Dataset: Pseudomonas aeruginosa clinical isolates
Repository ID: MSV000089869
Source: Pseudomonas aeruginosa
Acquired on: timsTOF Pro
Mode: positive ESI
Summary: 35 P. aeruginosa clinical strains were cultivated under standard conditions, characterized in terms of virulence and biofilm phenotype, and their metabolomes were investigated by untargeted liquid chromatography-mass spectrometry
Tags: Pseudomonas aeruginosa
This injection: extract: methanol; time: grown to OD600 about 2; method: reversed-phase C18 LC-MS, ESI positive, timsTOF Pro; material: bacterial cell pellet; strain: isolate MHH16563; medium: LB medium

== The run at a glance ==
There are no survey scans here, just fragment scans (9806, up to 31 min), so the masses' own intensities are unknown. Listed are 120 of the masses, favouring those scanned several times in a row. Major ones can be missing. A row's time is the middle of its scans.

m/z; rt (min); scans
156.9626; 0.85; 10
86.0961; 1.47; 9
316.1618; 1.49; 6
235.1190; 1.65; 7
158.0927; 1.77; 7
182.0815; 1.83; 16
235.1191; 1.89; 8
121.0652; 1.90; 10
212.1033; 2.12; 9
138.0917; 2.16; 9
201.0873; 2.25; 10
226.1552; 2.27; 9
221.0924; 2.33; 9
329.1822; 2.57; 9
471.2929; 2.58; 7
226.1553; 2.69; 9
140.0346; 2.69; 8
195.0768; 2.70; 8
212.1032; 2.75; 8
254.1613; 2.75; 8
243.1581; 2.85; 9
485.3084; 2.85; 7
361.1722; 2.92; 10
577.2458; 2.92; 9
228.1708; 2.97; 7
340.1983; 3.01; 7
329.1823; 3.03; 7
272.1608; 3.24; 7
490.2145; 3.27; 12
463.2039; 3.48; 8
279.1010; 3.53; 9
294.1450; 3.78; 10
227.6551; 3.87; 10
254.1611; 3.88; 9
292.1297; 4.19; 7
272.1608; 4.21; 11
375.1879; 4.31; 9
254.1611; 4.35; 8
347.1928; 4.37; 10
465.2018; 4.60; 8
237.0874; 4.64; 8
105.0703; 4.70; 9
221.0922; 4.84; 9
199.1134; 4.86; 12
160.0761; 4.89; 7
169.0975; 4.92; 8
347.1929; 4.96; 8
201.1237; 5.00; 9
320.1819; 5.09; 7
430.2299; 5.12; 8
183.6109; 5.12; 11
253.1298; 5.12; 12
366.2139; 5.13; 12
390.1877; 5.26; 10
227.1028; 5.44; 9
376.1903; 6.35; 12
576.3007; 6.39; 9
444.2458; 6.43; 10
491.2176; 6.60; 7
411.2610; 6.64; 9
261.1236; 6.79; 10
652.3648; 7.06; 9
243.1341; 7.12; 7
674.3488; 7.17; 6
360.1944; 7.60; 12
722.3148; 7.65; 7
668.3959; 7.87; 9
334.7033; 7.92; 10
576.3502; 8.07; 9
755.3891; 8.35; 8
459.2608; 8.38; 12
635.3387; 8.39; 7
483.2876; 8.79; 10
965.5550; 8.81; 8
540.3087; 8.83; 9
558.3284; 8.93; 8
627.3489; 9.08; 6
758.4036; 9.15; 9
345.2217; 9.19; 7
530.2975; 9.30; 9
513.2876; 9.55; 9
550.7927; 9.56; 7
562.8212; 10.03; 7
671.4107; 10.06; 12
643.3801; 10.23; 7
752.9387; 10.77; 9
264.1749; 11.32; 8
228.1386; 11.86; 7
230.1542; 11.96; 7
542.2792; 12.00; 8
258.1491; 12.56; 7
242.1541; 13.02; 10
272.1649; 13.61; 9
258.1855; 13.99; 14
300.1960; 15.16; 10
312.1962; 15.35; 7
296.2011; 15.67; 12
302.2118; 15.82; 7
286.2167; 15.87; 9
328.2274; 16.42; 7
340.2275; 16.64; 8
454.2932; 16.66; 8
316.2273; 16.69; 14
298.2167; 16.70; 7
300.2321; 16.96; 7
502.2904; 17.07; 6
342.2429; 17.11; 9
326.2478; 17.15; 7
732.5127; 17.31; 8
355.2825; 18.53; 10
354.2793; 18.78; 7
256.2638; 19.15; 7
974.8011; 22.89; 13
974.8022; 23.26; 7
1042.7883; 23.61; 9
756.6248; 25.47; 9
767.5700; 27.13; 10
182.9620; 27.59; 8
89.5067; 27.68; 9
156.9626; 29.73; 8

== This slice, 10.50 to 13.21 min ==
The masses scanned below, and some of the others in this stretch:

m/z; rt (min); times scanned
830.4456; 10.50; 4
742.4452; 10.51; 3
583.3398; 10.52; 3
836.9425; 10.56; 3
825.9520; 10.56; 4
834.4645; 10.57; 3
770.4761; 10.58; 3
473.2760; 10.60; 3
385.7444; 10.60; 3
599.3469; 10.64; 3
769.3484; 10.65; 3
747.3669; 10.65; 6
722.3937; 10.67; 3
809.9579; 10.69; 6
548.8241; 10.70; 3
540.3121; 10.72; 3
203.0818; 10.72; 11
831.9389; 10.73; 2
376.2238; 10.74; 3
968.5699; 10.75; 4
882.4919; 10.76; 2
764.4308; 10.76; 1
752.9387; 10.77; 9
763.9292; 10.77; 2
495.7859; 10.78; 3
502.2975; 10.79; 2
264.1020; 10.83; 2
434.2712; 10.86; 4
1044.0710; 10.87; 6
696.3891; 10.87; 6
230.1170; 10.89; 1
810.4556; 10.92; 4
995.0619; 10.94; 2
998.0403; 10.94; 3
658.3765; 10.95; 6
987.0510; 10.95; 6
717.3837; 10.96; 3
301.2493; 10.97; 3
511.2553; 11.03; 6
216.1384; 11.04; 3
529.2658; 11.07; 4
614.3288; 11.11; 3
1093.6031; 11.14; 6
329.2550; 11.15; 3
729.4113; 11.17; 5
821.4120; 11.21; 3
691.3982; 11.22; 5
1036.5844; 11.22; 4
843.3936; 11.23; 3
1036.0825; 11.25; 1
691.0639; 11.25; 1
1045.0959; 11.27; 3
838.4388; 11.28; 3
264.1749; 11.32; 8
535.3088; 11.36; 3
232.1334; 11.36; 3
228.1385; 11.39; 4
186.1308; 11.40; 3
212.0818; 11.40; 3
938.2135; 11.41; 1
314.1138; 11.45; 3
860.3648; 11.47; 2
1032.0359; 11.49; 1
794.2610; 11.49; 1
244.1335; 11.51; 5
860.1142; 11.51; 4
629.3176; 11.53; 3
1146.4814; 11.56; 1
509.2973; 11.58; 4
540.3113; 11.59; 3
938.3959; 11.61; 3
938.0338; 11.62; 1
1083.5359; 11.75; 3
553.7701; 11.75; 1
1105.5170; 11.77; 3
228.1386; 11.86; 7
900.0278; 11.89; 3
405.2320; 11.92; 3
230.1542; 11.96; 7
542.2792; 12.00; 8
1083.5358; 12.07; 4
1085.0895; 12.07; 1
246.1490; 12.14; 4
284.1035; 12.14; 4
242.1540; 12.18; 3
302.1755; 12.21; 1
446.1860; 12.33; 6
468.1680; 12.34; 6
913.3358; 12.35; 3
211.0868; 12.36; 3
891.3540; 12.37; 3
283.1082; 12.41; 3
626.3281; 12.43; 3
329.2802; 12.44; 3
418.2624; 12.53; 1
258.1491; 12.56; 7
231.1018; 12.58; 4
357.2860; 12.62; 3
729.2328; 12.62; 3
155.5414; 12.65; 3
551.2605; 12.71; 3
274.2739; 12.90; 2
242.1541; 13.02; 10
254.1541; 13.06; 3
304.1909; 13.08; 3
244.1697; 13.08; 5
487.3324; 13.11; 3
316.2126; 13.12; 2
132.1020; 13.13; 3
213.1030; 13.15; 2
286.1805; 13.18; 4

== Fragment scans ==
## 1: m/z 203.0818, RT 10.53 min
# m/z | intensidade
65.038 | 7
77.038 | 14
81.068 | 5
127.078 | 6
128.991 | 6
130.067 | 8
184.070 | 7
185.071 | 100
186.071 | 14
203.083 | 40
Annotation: Mass differences fit H2O to 185.071. [M+H]+ of C11H10N2O2, probably Vasicinone, O=c1c2ccccc2nc2n1CCC2O. Likely class: Diazanaphthalenes. This scan alone may not settle the call.
Possible structures for C11H10N2O2 [M+H]+ (probability):
  0.83 Vasicinone, O=c1c2ccccc2nc2n1CCC2O
  0.17 not listed

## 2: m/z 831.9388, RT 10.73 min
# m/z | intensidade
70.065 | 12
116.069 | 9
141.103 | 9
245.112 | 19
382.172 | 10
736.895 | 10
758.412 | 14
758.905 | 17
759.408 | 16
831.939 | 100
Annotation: Small ions: 141.103 C7H13N2O+, 70.065 C4H8N+. No formula scored well. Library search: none.

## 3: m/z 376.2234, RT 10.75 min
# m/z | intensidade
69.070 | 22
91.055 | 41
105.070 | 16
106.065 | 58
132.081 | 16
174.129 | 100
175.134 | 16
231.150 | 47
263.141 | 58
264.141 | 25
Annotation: Best ion formula, uncertain: C20H30N3O4+.

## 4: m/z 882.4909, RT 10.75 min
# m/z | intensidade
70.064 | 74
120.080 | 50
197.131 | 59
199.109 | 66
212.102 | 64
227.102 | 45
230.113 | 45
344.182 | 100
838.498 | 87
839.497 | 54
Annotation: No formula scored well. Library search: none.

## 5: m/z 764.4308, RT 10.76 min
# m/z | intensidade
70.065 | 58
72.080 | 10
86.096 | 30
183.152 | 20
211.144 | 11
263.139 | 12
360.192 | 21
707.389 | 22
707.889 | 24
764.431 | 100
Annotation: Small ions: 86.096 C5H12N+. No formula scored well. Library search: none.

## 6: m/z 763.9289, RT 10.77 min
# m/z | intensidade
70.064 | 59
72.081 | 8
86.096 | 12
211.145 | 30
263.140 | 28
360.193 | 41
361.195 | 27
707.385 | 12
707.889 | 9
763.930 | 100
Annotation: Small ions: 72.081 C4H10N+. No formula scored well. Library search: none.

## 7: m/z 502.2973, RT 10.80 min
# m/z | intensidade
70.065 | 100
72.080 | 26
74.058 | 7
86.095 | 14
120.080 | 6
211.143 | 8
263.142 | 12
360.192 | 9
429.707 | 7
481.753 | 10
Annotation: Small ions: 72.080 C4H10N+, 70.065 C4H8N+. No formula scored well. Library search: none.

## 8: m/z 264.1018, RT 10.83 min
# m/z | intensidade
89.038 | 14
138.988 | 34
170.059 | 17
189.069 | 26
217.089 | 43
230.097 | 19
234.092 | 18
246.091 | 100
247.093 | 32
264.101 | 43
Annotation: Mass differences fit H2O to 246.091, CH2O to 234.092, C2H5NO2 to 189.069. Ion C17H14NO2+, likely [M+H]+ of C17H13NO2; structure open.

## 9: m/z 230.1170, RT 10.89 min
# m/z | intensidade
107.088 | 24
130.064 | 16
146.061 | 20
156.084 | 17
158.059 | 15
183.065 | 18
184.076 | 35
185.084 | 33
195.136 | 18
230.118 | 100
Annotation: Mass differences fit C2H6O to 184.076. No formula scored well. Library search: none.

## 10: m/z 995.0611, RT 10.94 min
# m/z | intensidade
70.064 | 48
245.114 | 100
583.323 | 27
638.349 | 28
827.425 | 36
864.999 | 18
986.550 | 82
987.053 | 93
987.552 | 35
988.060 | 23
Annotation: No formula scored well. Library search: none.

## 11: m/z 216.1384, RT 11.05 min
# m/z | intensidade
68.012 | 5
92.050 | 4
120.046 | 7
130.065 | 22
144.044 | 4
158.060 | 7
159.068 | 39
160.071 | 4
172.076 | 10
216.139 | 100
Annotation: Ion C14H18NO+, likely [M+H]+ of C14H17NO; structure open. Likely class: Quinolines and derivatives.

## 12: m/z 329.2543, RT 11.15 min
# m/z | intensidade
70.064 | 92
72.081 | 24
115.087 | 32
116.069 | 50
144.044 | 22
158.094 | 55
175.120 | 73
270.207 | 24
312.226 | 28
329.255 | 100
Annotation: Ion C16H33N4O3+, likely [M+H]+ of C16H32N4O3; structure open.

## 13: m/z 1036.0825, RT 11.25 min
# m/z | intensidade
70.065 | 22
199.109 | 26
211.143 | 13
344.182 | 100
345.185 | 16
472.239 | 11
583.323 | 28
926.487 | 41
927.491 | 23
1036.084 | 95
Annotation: Small ions: 70.065 C4H8N+. No formula scored well. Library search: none.

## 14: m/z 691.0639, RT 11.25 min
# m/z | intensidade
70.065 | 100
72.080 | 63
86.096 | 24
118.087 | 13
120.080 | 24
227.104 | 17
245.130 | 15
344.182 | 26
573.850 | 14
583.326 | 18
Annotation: Small ions: 70.065 C4H8N+. No formula scored well. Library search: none.

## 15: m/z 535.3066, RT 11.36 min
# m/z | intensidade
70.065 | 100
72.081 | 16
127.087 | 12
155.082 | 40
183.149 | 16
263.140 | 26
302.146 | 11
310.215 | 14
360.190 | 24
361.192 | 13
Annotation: Small ions: 155.082 C7H11N2O2+, 127.087 C6H11N2O+, 72.081 C4H10N+. No formula scored well. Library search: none.

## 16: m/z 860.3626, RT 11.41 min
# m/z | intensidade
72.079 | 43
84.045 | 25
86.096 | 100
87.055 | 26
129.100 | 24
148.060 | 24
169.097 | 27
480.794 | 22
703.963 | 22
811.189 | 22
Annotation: Small ions: 87.055 C3H7N2O+, 86.096 C5H12N+, 84.045 C4H6NO+. No formula scored well. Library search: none.

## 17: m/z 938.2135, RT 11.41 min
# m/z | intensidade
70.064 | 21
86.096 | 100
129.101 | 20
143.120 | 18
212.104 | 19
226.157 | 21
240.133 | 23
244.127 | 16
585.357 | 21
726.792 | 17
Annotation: Small ions: 86.096 C5H12N+. No formula scored well. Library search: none.

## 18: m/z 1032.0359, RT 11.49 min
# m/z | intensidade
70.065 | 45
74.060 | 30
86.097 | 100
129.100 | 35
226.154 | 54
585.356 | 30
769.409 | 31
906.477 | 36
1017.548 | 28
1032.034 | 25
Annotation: Small ions: 86.097 C5H12N+, 74.060 C3H8NO+, 70.065 C4H8N+. No formula scored well. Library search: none.

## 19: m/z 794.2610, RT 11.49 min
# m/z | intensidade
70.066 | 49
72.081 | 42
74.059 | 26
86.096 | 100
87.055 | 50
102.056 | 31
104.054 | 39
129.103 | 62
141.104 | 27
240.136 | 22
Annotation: Small ions: 129.103 C6H13N2O+, 102.056 C4H8NO2+, 87.055 C3H7N2O+, 72.081 C4H10N+, 70.066 C4H8N+. No formula scored well. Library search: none.

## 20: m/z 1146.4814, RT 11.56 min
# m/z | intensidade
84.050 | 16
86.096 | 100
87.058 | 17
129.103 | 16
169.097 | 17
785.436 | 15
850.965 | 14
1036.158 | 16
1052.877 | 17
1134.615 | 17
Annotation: Small ions: 169.097 C8H13N2O2+, 129.103 C6H13N2O+, 86.096 C5H12N+. No formula scored well. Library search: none.

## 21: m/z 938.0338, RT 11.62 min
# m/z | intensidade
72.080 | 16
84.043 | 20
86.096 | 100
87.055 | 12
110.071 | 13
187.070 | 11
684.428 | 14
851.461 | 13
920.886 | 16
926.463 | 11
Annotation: Small ions: 110.071 C5H8N3+, 87.055 C3H7N2O+, 86.096 C5H12N+. No formula scored well. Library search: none.

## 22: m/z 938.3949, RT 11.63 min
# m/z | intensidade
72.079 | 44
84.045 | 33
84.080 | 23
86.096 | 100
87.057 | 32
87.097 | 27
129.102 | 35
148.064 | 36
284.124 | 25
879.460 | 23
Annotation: Small ions: 129.102 C6H13N2O+. No formula scored well. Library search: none.

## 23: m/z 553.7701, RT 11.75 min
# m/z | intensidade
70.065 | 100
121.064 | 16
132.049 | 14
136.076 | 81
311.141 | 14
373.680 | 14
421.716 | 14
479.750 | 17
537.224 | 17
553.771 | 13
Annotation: Small ions: 136.076 C8H10NO+, 70.065 C4H8N+. No formula scored well. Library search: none.

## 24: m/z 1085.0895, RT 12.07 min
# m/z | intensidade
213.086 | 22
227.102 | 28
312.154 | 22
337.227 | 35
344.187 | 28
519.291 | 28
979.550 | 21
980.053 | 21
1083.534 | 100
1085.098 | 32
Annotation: No formula scored well. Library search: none.

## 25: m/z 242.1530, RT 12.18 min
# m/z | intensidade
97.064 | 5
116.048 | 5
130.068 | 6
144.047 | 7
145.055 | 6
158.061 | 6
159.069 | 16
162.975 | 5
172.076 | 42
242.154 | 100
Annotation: Ion formula C16H20NO+; adduct and structure open. This scan alone may not settle the call.

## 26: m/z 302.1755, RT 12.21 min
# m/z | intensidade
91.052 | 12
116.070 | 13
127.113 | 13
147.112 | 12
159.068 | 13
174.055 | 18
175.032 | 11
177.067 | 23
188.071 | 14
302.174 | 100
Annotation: Best ion formula, uncertain: C18H24NO3+.

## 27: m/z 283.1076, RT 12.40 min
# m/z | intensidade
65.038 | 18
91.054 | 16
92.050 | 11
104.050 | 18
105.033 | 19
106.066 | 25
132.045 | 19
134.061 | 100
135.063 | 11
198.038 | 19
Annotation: Ion C16H15N2O3+, likely [M+H]+ of C16H14N2O3; structure open.
Possible structures for C16H14N2O3 [M+H]+ (probability):
  0.45 (2-acetylphenyl)-(2-acetylphenyl)imino-oxidoazanium, CC(=O)c1ccccc1N=[N+]([O-])c1ccccc1C(C)=O
  0.55 not listed

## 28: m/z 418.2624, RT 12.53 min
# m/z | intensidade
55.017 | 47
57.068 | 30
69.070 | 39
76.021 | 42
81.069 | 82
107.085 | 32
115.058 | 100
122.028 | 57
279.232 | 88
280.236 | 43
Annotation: Best ion formula, uncertain: C21H40NO5S+.

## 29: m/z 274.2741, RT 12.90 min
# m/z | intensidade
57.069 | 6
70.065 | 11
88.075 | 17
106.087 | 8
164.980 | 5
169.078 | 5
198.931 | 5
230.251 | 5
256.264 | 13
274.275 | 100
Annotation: Mass differences fit H2O to 256.264. [M+H]+ of C16H35NO2; a weak lead is Lauryldiethanolamine, CCCCCCCCCCCCN(CCO)CCO or something close to it.

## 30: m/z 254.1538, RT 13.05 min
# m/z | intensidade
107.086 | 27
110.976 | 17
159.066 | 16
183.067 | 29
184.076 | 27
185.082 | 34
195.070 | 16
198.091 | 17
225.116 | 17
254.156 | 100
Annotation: Mass differences fit C4H8 to 198.091. Small ions: 107.086 C8H11+. No formula scored well. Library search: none.

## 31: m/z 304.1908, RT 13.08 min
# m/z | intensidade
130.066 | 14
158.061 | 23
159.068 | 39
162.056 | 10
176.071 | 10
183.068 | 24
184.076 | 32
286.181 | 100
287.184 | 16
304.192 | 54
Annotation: Mass differences fit H2O to 286.181. Formula candidates: C18H26NO3+, score 0.94. If right, neutral C18H25NO3, [M+H]+. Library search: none.

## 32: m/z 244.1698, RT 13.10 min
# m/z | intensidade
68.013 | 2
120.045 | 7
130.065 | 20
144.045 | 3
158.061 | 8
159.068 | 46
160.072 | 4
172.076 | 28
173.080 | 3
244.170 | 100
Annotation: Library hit: HHQ; C16H21NO; [M+H]+; CCCCCCCc1cc(=O)c2ccccc2[nH]1. Belongs to Quinolines and derivatives.

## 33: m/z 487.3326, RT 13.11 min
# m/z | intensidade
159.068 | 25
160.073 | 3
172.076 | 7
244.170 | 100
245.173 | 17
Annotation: Appears at about the same time as scan 32, and together they fit one molecule, C16H21NO, as [M+H]+ there and [2M+H]+ here. That would make the ion C32H43N2O2+.

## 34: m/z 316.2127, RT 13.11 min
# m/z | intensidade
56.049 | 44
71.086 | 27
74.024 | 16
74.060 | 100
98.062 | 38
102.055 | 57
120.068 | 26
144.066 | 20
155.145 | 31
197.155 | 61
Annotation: Best ion formula, uncertain: C16H30NO5+. This ion alone may not settle the call.

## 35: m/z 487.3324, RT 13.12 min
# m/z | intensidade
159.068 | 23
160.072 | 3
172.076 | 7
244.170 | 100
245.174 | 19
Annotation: Comes out with scan 32, and the two masses fit one molecule, C16H21NO, as [M+H]+ there and [2M+H]+ here. That would make the ion C32H43N2O2+.

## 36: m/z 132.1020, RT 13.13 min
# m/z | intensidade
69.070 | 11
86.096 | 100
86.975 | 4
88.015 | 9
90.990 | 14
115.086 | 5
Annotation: Ion C6H14NO2+, likely [M+H]+ of C6H13NO2; structure open. Likely class: Carboxylic acids and derivatives.
Possible structures for C6H13NO2 [M+H]+ (probability):
  0.32 Leucine, CC(C)CC(N)C(=O)O
  0.04 Isoleucine, CCC(C)C(N)C(=O)O
  0.64 not listed

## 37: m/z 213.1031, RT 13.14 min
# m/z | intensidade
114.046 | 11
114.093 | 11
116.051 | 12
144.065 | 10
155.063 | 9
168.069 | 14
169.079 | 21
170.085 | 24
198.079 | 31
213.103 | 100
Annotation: Ion C13H13N2O+, likely [M+H]+ of C13H12N2O; structure open.

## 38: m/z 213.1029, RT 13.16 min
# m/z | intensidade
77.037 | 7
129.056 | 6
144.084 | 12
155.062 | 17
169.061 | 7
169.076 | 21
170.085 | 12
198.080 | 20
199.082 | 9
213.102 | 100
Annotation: Ion C13H13N2O+, likely [M+H]+ of C13H12N2O; structure open.
Possible structures for C13H12N2O [M+H]+ (probability):
  0.34 Harmine, COc1ccc2c(c1)[nH]c1c(C)nccc12
  0.12 6-Methoxyharman, COc1ccc2[nH]c3c(C)nccc3c2c1
  0.54 not listed

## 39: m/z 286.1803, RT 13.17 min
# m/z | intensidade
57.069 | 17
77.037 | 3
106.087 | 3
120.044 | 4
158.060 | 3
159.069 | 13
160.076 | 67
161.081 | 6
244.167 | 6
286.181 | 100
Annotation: Ion C18H24NO2+, likely [M+H]+ of C18H23NO2; structure open.

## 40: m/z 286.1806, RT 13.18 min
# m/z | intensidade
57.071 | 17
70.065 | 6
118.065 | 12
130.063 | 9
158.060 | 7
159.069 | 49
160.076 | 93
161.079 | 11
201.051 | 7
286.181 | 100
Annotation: Ion C18H24NO2+, likely [M+H]+ of C18H23NO2; structure open.

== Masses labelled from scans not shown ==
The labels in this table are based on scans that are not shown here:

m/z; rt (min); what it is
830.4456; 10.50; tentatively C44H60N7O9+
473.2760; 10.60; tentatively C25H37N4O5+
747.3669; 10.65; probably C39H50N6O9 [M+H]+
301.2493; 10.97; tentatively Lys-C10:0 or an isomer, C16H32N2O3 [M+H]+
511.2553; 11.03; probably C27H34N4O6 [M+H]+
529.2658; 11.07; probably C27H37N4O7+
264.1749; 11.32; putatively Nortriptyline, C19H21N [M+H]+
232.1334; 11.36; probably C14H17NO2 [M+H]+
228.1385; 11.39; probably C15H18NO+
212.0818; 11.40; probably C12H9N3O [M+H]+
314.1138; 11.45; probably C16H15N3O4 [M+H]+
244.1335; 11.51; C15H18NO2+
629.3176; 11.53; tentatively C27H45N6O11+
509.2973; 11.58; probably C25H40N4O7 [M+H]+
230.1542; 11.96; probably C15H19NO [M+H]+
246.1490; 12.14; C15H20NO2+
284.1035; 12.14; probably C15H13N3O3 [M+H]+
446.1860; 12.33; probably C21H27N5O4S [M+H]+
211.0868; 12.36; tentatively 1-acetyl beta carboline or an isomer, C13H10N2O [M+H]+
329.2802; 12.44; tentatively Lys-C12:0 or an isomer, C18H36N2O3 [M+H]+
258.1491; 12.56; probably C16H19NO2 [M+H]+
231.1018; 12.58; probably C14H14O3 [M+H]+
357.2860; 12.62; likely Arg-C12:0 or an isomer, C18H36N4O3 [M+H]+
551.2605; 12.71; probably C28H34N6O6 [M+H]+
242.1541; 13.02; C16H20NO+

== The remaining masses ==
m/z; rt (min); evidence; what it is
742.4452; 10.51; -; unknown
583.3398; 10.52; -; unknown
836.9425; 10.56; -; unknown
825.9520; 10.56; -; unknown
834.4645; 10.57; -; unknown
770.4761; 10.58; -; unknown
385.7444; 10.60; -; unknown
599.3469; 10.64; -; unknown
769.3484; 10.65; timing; probably [M+Na]+ of the molecule that gives 747.3669 (C39H50N6O9)
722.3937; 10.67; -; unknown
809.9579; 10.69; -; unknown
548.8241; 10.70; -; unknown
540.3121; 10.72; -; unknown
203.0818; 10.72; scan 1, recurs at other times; likely Vasicinone, C11H10N2O2 [M+H]+ (perhaps background, or a peak's tail)
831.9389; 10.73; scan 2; unknown
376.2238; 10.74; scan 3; tentatively C20H30N3O4+
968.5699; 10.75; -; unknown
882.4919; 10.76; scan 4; unknown
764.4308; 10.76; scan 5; unknown
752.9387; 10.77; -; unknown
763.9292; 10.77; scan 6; unknown
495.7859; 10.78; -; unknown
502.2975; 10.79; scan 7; unknown
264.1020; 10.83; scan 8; probably C17H13NO2 [M+H]+
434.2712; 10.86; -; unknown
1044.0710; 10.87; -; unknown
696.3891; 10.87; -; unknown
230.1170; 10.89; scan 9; unknown
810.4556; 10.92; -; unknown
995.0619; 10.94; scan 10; unknown
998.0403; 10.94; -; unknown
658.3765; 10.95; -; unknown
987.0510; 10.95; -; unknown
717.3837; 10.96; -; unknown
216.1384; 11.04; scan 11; probably C14H17NO [M+H]+
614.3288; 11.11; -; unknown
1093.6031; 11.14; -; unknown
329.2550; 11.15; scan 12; probably C16H32N4O3 [M+H]+
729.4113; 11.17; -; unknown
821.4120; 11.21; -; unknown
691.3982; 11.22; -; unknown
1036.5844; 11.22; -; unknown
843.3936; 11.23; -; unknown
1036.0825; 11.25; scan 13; unknown
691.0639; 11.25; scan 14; unknown
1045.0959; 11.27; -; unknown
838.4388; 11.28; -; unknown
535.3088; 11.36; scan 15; unknown
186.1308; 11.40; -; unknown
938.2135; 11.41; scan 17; unknown
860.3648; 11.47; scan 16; unknown
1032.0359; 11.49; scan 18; unknown
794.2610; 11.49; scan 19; unknown
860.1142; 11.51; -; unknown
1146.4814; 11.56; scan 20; unknown
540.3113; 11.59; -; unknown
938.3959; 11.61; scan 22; unknown
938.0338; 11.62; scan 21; unknown
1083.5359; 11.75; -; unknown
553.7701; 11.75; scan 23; unknown
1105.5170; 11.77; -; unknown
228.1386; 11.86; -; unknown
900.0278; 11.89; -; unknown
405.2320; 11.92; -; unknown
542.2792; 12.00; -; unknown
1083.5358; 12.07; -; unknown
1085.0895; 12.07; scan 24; unknown
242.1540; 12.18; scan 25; probably C16H20NO+
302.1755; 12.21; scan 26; tentatively C18H24NO3+
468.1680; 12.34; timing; probably [M+Na]+ of the molecule that gives 446.1860 (C21H27N5O4S)
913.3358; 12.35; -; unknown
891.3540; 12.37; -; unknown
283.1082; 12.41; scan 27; probably C16H14N2O3 [M+H]+
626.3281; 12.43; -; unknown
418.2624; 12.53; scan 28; tentatively C21H40NO5S+
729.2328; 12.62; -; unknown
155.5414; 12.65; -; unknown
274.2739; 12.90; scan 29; tentatively Lauryldiethanolamine or an isomer, C16H35NO2 [M+H]+, usually a lab contaminant
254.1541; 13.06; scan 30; unknown
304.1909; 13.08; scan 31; unknown
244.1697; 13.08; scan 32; putatively HHQ, C16H21NO [M+H]+
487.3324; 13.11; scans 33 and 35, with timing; probably [2M+H]+ of the molecule that gives 244.1697 (putatively HHQ)
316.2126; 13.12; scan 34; tentatively C16H30NO5+
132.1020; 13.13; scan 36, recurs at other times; probably C6H13NO2 [M+H]+ (perhaps background, or a peak's tail)
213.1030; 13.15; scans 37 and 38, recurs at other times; probably C13H12N2O [M+H]+ (perhaps background, or a peak's tail)
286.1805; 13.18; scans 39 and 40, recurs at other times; probably C18H23NO2 [M+H]+ (perhaps background, or a peak's tail)

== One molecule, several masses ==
- At 10.65 min, 2 masses probably come from one molecule, C39H50N6O9: 747.3669 [M+H]+ and 769.3484 [M+Na]+.
- At 12.33 min, 2 masses probably come from one molecule, C21H27N5O4S: 446.1860 [M+H]+ and 468.1680 [M+Na]+.
- At 13.08 min, 2 masses probably come from one molecule, putatively HHQ (C16H21NO): 244.1697 [M+H]+ and 487.3324 [2M+H]+.